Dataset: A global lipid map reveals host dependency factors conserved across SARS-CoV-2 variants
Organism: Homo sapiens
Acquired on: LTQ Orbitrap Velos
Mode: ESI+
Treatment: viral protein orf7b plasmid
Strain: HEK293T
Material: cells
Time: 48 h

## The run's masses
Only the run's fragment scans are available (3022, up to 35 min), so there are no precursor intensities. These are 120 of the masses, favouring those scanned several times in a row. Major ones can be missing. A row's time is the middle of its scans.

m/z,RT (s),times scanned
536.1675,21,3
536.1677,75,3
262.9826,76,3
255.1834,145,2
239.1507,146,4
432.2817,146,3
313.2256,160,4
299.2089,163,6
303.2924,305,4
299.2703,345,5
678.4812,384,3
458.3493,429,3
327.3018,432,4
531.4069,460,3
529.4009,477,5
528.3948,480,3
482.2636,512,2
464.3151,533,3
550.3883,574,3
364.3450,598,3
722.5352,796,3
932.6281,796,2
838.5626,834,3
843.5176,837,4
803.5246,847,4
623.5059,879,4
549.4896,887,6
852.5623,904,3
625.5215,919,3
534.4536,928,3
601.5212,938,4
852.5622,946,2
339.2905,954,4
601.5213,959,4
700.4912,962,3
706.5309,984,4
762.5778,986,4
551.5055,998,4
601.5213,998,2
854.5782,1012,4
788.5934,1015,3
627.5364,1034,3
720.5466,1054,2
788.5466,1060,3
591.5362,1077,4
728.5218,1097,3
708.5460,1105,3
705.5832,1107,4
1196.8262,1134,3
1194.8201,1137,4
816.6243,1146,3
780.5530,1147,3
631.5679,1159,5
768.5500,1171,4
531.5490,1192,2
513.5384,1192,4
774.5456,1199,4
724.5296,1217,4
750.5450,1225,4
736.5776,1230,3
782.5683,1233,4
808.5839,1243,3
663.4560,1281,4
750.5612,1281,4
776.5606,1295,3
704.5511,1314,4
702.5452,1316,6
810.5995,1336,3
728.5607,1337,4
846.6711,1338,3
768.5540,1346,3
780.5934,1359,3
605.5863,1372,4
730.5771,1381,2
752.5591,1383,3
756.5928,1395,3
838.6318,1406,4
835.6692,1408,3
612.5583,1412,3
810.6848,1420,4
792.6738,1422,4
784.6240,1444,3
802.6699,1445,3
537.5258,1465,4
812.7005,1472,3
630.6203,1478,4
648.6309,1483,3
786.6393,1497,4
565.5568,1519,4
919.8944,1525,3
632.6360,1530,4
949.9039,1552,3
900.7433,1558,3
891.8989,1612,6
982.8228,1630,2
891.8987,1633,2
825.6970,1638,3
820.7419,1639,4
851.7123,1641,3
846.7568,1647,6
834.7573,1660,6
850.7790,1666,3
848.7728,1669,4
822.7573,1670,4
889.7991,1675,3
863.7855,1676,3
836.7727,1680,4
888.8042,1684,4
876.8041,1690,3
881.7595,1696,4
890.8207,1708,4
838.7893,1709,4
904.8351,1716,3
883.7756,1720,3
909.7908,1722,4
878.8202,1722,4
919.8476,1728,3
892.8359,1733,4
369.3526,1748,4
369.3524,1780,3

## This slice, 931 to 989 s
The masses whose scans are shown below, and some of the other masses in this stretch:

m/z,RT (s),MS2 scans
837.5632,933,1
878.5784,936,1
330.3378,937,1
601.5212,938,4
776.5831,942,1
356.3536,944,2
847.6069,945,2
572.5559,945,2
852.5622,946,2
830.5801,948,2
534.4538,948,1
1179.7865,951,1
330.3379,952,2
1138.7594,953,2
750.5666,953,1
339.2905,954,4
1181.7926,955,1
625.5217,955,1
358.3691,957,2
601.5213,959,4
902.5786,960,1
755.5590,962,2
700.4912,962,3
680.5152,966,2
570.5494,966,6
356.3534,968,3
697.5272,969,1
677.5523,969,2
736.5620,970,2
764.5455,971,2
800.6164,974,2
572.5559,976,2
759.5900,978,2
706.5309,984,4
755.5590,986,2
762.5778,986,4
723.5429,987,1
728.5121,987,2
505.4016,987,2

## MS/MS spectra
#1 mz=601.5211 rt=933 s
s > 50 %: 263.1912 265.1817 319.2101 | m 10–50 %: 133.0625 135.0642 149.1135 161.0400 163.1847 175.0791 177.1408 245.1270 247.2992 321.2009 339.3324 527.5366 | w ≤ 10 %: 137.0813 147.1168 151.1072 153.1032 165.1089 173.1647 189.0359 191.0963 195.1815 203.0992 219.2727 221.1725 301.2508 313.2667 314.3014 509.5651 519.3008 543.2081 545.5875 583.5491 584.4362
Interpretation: Ion formula probably C39H69O4+. This scan alone may not settle the call. Some main peaks are unassigned, so the spectrum may be mixed.

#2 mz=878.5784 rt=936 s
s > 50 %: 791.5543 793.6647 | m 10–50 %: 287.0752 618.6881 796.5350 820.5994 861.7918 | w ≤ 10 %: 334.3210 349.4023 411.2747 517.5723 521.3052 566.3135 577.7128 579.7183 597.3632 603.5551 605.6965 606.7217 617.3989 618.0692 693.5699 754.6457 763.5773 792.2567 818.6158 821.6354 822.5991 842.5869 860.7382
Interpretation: Ion formula probably C45H85NO13P+. This scan alone may not settle the call. Some main peaks are unassigned, so the spectrum may be mixed.

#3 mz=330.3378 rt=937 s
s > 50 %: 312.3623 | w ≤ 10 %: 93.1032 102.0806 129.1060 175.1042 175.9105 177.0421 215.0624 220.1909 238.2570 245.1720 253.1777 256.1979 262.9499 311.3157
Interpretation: Ion formula probably C20H44NO2+. Some main peaks are unassigned, so the spectrum may be mixed.

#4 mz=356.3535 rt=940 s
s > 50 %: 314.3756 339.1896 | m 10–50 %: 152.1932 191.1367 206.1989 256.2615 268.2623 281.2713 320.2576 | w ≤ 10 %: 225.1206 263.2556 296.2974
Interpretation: Ion formula C22H46NO2+; adduct and structure open. Some main peaks are unassigned, so the spectrum may be mixed.

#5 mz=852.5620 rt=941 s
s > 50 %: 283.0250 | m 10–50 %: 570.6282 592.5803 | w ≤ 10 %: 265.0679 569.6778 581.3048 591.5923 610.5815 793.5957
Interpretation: Tentatively the lipid PI 34:2 (C43H79O13P, [M+NH4]+). This scan alone may not settle the call.

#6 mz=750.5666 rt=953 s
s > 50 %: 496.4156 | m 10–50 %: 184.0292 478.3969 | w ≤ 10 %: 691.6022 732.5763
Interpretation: Ion C40H81NO9P+, likely [M+H]+ of C40H80NO9P; structure open. Likely class: Glycerophospholipids. This scan alone may not settle the call.
Peak assignments:
  496.4156 C26H59NO5P+
  184.0292 C8H9O3P+•

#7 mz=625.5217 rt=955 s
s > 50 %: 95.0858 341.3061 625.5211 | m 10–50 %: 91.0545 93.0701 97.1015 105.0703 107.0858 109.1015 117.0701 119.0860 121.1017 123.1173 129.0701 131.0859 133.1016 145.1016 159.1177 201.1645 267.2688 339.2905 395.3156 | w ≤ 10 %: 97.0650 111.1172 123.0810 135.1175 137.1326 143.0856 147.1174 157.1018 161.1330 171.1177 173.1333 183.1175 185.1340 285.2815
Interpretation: Ion formula probably C41H69O4+.
Peak assignments:
  625.5211 C41H69O4+ precursor
  341.3061 C21H41O3+
  339.2905 C21H39O3+
  267.2688 C18H35O+
  201.1645 C15H21+
  185.1340 C14H17+
  183.1175 C14H15+
  173.1333 C13H17+
  171.1177 C13H15+
  161.1330 C12H17+
  159.1177 C12H15+
  157.1018 C12H13+
  147.1174 C11H15+
  145.1016 C11H13+
  143.0856 C11H11+
  137.1326 C10H17+
  135.1175 C10H15+
  133.1016 C10H13+
  131.0859 C10H11+
  129.0701 C10H9+
  123.1173 C9H15+
  123.0810 C8H11O+
  121.1017 C9H13+
  119.0860 C9H11+
  117.0701 C9H9+
  111.1172 C8H15+
  109.1015 C8H13+
  107.0858 C8H11+
  105.0703 C8H9+
  97.1015 C7H13+
  97.0650 C6H9O+
  95.0858 C7H11+
  93.0701 C7H9+
  91.0545 C7H7+

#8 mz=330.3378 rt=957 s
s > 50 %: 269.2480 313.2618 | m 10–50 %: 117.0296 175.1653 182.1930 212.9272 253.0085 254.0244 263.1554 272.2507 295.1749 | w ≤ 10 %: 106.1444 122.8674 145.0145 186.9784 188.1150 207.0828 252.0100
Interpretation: Ion formula probably C20H44NO2+. Some main peaks are unassigned, so the spectrum may be mixed.

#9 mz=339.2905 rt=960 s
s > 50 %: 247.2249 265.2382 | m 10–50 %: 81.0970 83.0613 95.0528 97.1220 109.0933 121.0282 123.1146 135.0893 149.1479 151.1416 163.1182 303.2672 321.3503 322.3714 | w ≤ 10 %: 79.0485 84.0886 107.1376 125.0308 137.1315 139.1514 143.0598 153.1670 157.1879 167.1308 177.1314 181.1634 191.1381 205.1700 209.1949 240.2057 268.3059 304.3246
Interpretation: Ion formula probably C21H39O3+. This scan alone may not settle the call. Some main peaks are unassigned, so the spectrum may be mixed.

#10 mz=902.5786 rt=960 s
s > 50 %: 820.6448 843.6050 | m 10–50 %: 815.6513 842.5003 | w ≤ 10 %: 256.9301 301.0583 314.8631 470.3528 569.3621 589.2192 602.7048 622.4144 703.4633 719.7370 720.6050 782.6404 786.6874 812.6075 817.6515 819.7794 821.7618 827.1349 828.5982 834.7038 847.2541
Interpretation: Ion formula probably C47H85NO13P+. This scan alone may not settle the call.

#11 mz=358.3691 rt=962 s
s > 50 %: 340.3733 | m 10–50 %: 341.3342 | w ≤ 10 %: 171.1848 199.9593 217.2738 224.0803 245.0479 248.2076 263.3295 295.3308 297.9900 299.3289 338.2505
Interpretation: Ion formula probably C22H48NO2+. Some main peaks are unassigned, so the spectrum may be mixed.

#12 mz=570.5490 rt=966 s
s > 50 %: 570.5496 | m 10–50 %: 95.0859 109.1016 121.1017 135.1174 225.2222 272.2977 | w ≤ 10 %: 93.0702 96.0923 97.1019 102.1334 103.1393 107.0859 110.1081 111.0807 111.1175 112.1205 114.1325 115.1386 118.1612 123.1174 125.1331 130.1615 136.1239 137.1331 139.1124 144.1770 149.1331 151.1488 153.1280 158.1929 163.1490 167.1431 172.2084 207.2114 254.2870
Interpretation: Small ions: 163.1490 C12H19+, 153.1280 C10H17O+, 151.1488 C11H19+, 149.1331 C11H17+, 137.1331 C10H17+, 135.1174 C10H15+, 125.1331 C9H17+, 123.1174 C9H15+, 121.1017 C9H13+, 111.1175 C8H15+, 109.1016 C8H13+, 107.0859 C8H11+, 97.1019 C7H13+, 95.0859 C7H11+, 93.0702 C7H9+.

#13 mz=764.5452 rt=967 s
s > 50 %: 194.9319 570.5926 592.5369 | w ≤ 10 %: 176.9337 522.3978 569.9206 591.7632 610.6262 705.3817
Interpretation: Ion formula probably C40H79NO10P+.

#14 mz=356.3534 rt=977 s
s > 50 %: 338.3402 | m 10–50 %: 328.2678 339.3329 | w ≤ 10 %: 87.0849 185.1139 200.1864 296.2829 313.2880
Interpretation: Ion formula C22H46NO2+; adduct and structure open.

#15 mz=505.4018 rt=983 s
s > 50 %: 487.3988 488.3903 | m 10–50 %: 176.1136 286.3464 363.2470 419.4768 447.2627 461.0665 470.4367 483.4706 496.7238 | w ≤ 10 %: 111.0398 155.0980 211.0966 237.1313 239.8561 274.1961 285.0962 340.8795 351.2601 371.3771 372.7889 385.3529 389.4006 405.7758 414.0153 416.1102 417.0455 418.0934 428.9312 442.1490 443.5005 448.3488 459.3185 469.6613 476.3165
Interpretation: Ion formula probably C30H53N2O4+. Some main peaks are unassigned, so the spectrum may be mixed.

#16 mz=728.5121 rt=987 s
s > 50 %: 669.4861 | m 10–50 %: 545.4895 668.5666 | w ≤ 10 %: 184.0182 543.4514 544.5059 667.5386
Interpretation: Tentatively the lipid PC 30:1 (C38H74NO8P, [M+Na]+). The selected precursor is its M+2 isotope peak.

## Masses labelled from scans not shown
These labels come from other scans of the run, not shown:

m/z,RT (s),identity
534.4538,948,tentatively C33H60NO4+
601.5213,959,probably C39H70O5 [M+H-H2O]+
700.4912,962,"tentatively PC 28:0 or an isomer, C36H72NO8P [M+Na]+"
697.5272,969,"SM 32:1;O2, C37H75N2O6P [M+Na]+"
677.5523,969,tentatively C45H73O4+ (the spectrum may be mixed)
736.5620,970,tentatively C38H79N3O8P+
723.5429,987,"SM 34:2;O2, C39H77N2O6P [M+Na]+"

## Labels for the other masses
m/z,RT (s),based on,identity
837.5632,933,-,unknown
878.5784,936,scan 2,tentatively C45H85NO13P+ (the spectrum may be mixed)
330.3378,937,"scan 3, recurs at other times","tentatively C20H44NO2+ (the spectrum may be mixed) (perhaps background, or a peak's tail)"
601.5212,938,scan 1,tentatively C39H69O4+ (the spectrum may be mixed)
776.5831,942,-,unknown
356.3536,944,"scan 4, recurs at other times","probably C22H46NO2+ (the spectrum may be mixed) (perhaps background, or a peak's tail)"
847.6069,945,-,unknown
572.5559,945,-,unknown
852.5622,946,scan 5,"tentatively PI 34:2, C43H79O13P [M+NH4]+"
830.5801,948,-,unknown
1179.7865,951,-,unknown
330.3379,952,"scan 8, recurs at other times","tentatively C20H44NO2+ (the spectrum may be mixed) (perhaps background, or a peak's tail)"
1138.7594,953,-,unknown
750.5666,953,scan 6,probably C40H80NO9P [M+H]+
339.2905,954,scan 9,tentatively C21H39O3+ (the spectrum may be mixed)
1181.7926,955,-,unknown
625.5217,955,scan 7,tentatively C41H69O4+
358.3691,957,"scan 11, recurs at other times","tentatively C22H48NO2+ (the spectrum may be mixed) (perhaps background, or a peak's tail)"
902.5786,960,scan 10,tentatively C47H85NO13P+
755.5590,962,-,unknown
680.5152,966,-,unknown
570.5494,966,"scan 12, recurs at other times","unknown (perhaps background, or a peak's tail)"
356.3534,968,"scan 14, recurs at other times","probably C22H46NO2+ (perhaps background, or a peak's tail)"
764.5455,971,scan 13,tentatively C40H79NO10P+
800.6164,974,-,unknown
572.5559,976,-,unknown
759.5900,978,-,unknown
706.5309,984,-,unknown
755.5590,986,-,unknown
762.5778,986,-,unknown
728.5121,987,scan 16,perhaps an isotope peak of C38H74NNaO8P+
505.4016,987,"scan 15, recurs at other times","tentatively C30H53N2O4+ (the spectrum may be mixed) (perhaps background, or a peak's tail)"